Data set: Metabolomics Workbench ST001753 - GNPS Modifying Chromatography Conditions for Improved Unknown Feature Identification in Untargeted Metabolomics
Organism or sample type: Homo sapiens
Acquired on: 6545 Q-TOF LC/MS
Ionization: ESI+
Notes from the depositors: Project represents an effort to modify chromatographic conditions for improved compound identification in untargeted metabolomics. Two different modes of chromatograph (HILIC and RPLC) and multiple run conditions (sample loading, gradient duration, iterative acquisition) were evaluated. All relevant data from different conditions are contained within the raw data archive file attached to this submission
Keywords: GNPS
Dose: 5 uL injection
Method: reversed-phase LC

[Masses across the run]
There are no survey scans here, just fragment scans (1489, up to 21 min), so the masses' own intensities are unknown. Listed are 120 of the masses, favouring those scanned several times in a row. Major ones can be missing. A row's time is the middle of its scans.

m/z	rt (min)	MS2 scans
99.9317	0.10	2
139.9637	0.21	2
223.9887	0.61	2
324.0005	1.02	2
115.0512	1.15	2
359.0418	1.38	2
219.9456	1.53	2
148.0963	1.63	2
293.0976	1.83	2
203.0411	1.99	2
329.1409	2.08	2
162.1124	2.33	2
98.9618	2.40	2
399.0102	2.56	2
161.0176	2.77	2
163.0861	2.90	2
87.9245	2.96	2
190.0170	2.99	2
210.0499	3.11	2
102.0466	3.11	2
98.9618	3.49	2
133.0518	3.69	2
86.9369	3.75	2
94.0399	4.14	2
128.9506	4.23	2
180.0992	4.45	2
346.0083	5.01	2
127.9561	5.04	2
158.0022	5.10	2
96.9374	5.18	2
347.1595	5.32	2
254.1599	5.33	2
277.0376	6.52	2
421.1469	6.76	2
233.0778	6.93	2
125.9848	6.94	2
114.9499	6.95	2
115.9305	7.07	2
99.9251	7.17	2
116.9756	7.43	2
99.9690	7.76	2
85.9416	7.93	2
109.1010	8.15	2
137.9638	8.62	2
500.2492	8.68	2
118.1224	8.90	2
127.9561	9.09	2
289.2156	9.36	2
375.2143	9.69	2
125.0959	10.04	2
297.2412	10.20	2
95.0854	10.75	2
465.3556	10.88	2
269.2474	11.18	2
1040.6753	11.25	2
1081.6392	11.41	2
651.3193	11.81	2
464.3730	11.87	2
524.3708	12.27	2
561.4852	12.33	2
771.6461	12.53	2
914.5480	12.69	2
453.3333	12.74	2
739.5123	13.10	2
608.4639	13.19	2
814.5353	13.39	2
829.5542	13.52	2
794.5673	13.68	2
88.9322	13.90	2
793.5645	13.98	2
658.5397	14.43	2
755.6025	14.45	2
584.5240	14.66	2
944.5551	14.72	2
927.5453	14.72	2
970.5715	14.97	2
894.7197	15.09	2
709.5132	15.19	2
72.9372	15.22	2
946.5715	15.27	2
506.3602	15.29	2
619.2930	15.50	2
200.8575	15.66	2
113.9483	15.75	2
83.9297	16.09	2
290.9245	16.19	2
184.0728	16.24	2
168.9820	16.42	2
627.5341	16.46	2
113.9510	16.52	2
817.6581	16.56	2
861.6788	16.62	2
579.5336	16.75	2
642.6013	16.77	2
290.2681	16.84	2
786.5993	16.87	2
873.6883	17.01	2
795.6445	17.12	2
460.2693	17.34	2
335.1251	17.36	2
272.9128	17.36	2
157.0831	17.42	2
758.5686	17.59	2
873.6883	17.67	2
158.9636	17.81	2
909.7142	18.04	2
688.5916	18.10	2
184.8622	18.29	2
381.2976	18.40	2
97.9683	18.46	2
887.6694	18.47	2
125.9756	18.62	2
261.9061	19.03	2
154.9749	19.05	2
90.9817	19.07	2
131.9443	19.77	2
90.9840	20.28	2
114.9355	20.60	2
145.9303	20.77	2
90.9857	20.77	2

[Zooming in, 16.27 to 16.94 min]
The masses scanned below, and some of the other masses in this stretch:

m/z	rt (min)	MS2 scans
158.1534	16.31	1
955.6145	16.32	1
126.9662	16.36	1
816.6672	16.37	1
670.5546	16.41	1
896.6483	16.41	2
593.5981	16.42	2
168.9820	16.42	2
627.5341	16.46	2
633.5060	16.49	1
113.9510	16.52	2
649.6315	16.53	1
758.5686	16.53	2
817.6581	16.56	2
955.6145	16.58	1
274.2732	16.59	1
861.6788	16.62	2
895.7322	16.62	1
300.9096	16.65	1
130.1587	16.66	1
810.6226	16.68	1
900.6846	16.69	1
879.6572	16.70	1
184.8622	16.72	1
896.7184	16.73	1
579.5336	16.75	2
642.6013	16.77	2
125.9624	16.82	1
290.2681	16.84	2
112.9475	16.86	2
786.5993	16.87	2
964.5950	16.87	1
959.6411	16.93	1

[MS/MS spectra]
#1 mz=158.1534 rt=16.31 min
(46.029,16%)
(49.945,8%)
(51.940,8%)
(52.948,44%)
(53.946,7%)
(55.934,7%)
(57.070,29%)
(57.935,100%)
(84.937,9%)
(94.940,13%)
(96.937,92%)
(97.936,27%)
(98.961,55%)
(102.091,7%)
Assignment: Tentative composition C9H20NO+. This spectrum alone may not be enough to confirm it. Much of the strong signal is not assigned to this ion.

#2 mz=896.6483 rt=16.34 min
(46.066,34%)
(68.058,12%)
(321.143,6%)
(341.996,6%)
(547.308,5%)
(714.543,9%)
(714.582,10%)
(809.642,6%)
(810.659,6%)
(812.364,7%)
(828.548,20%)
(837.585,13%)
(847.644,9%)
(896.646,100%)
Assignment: Tentative composition C52H92NNaO7P+. This ion alone may not settle the call.

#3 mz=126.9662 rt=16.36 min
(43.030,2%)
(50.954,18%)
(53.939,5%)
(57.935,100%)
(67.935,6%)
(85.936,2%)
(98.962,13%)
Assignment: Likely inorganic or metal-containing ion.

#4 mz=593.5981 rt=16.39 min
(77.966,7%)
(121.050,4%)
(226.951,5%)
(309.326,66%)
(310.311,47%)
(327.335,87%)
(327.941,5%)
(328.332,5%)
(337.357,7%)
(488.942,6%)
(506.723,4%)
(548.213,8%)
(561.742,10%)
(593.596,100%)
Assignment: Tentatively CCCCCCCCCCCCCCCCCC(=O)NCCNC(=O)CCCCCCCCCCCCCCCCC or a related isomer (C38H76N2O2, [M+H]+). A better scan would help confirm this.
Assigned peaks:
- 309.326 C20H41N2+
- 310.311 C20H40NO+
- 327.335 C20H43N2O+
- 337.357 C22H45N2+
- 593.596 C38H77N2O2+ (precursor)

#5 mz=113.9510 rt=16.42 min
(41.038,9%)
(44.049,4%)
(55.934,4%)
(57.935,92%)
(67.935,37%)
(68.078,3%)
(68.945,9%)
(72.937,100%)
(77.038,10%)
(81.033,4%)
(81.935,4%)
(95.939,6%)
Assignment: Likely inorganic or metal-containing ion.

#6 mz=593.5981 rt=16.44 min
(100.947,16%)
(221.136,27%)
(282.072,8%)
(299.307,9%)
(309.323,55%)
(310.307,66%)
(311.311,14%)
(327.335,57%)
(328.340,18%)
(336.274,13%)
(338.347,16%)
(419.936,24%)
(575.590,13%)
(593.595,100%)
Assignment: Composition C38H77N2O2+; not identified further.

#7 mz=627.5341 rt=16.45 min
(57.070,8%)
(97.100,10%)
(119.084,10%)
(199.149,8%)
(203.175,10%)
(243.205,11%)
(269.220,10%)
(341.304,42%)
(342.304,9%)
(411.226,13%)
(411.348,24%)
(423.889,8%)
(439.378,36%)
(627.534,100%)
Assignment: Tentative composition C41H71O4+.
Assigned peaks:
- 57.070 C4H9+
- 97.100 C7H13+
- 199.149 C15H19+
- 341.304 C21H41O3+
- 411.348 C25H47O4+
- 439.378 C27H51O4+ (C14H20 lost)
- 627.534 C41H71O4+ (precursor)

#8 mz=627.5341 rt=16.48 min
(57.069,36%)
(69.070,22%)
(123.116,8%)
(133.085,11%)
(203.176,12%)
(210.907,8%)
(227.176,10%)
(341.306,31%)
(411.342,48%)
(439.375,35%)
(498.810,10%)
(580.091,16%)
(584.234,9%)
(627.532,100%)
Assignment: Tentative composition C41H71O4+. A better scan would help confirm this.

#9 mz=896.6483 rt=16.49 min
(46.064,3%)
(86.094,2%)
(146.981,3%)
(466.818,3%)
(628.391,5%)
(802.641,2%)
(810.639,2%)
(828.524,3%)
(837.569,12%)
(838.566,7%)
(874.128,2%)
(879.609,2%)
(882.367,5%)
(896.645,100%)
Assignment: Tentative composition C52H92NNaO7P+. This ion alone may not settle the call.

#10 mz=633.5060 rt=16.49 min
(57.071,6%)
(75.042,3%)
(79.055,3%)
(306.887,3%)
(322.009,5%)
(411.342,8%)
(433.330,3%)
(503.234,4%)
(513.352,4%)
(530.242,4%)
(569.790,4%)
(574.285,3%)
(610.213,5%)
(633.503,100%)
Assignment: Ion C37H70NaO6+, likely [M+Na]+ of C37H70O6; structure open.

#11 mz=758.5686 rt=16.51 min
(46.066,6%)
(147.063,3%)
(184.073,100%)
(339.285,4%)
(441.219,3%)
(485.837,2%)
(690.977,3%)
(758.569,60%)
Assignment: [M+H]+ of PC 34:2, C42H80NO8P (rule-based lipid annotation).
Assigned peaks:
- 46.066 C2H8N+
- 184.073 C5H15NO4P+
- 758.569 C42H81NO8P+ (precursor)

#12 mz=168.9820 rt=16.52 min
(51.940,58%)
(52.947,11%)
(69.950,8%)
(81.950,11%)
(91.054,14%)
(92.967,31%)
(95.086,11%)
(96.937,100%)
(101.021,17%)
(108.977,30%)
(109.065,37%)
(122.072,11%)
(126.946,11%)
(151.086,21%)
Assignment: Not annotated.

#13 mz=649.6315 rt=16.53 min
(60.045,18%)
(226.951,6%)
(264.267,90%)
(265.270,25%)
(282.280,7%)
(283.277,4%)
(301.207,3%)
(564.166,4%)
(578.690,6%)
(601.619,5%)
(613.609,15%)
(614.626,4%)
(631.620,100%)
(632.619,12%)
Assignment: Mass differences fit H2O to 631.620, 2 H2O to 613.609. Fragments with one fitting formula: 60.045 C2H6NO+.

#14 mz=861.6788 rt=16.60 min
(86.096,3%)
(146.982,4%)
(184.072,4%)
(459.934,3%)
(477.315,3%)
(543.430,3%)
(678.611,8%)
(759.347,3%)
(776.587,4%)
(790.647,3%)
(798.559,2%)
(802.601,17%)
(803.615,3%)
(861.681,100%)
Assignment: Mass differences fit C3H9N to 802.601. Fragments with one fitting formula: 86.096 C5H12N+.

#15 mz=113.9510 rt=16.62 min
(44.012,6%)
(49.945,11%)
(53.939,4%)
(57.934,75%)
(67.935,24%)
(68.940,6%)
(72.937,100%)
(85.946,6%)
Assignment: Likely inorganic or metal-containing ion.

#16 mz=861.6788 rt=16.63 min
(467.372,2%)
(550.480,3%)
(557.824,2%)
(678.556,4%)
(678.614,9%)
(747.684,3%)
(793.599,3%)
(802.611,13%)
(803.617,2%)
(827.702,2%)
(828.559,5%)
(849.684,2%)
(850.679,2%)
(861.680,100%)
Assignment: A weak lead: SM 44:3;O2, C49H95N2O6P, [M+Na]+. This ion alone may not settle the call.
Assigned peaks:
- 802.611 C46H86NNaO6P+ (C3H9N lost)
- 803.617 C46H87NNaO6P+•
- 861.680 C49H95N2NaO6P+ (precursor)

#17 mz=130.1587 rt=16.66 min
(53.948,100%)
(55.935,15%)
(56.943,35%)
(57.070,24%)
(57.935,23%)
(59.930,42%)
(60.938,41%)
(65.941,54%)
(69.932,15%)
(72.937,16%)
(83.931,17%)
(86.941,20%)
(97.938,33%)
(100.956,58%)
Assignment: Tentative composition C8H20N+. Much of the strong signal is not assigned to this ion.

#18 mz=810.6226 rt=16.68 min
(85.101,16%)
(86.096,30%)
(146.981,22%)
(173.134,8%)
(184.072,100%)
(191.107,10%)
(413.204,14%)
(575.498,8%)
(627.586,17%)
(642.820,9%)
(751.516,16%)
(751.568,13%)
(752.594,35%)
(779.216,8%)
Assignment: Fragments with one fitting formula: 86.096 C5H12N+, 85.101 C6H13+.

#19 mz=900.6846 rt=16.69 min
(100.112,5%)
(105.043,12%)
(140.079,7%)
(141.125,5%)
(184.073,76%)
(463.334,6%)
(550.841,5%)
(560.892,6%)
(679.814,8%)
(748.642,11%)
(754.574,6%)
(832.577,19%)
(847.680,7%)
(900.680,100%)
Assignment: Ion C54H95NO7P+, likely [M+H]+ of C54H94NO7P; structure open. Likely class: Glycerophospholipids.
Assigned peaks:
- 100.112 C6H14N+
- 184.073 C5H15NO4P+
- 754.574 C43H81NO7P+ (C11H14 lost)
- 900.680 C54H95NO7P+ (precursor)

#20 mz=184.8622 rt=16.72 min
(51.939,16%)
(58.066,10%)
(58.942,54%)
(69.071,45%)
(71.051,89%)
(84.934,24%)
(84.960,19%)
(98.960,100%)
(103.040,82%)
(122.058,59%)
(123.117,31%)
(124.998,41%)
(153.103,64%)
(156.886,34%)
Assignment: Not annotated.

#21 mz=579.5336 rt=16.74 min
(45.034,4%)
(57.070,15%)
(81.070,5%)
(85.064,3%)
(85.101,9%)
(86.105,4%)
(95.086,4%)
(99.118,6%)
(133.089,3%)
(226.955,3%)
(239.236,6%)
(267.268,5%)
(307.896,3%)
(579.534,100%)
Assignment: Tentative composition C37H71O4+.
Assigned peaks:
- 45.034 C2H5O+
- 57.070 C4H9+
- 81.070 C6H9+
- 85.064 C5H9O+
- 85.101 C6H13+
- 95.086 C7H11+
- 239.236 C16H31O+
- 267.268 C18H35O+
- 579.534 C37H71O4+ (precursor)

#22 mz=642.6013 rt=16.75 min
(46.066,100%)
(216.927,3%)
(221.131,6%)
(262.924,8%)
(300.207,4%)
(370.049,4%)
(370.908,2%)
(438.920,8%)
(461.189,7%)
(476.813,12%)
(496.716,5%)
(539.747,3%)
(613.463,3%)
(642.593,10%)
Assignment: Ranked ion formulas (unconfirmed): C39H80NO5+, score 0.25. Fragments with one fitting formula: 46.066 C2H8N+.

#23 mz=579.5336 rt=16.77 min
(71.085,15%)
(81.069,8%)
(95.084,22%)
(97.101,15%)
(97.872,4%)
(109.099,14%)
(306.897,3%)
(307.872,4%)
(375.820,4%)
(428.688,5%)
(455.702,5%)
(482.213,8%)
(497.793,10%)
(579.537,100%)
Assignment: Tentative composition C37H71O4+. Likely class: Glycerolipids.
Assigned peaks:
- 71.085 C5H11+
- 81.069 C6H9+
- 95.084 C7H11+
- 97.101 C7H13+
- 579.537 C37H71O4+ (precursor)

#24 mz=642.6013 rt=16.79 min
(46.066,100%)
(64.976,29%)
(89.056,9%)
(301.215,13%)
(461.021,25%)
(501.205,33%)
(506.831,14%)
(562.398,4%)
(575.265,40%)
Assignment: Tentative composition C39H80NO5+.

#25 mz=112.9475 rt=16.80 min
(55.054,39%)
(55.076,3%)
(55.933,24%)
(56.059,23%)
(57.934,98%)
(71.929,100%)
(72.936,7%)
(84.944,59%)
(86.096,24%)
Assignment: Likely inorganic or metal-containing ion.

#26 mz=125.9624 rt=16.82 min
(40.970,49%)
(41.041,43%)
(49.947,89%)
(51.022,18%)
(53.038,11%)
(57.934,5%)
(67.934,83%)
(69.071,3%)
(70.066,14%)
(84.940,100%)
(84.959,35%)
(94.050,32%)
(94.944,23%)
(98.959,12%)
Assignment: No annotation.

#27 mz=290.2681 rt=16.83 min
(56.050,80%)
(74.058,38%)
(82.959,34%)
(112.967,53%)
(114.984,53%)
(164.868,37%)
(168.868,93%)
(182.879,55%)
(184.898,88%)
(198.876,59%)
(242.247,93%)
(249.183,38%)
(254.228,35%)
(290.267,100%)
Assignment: Fragments with one fitting formula: 56.050 C3H6N+.

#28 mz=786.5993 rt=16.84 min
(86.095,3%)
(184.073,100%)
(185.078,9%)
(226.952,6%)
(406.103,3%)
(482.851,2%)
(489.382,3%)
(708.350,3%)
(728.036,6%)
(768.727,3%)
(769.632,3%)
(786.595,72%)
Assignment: phosphatidylcholine; PC 36:2; C44H84NO8P; [M+H]+.
Assigned peaks:
- 184.073 C5H15NO4P+
- 786.595 C44H85NO8P+ (precursor)

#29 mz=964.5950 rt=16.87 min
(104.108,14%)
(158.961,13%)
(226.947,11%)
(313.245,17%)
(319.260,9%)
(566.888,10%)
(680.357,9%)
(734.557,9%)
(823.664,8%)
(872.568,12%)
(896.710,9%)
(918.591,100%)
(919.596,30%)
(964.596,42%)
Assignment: Mass differences fit CH2O2 to 918.591. Fragments with one fitting formula: 104.108 C5H14NO+.

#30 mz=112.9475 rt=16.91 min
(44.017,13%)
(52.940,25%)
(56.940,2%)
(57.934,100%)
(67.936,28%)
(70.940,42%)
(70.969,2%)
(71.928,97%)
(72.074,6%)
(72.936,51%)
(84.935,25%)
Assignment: Likely inorganic or metal-containing ion. A better scan would help confirm this.

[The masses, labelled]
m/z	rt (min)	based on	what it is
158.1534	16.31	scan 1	tentatively C9H20NO+ (the spectrum may be mixed)
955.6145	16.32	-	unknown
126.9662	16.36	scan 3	probably an inorganic or metal-containing ion
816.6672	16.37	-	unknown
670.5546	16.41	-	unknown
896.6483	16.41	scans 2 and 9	tentatively C52H92NNaO7P+
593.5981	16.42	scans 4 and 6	tentatively CCCCCCCCCCCCCCCCCC(=O)NCCNC(=O)CCCCCCCCCCCCCCCCC or an isomer, C38H76N2O2 [M+H]+, usually a lab contaminant
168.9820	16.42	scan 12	unknown
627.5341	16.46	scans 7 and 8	tentatively C41H71O4+
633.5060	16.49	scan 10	probably C37H70O6 [M+Na]+
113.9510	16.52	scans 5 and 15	probably an inorganic or metal-containing ion
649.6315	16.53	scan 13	unknown
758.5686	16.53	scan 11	PC 34:2, C42H80NO8P [M+H]+
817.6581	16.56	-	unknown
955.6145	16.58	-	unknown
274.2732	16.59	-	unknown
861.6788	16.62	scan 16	tentatively SM 44:3;O2, C49H95N2O6P [M+Na]+
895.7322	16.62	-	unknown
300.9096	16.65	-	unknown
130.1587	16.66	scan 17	tentatively C8H20N+ (the spectrum may be mixed)
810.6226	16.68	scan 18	unknown
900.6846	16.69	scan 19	probably C54H94NO7P [M+H]+
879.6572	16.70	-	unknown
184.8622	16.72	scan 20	unknown
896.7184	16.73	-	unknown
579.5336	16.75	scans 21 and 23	tentatively C37H71O4+
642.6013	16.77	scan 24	tentatively C39H80NO5+
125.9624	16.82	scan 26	unknown
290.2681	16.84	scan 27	unknown
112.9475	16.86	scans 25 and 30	probably an inorganic or metal-containing ion
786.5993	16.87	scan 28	PC 36:2, C44H84NO8P [M+H]+
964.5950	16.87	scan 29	unknown
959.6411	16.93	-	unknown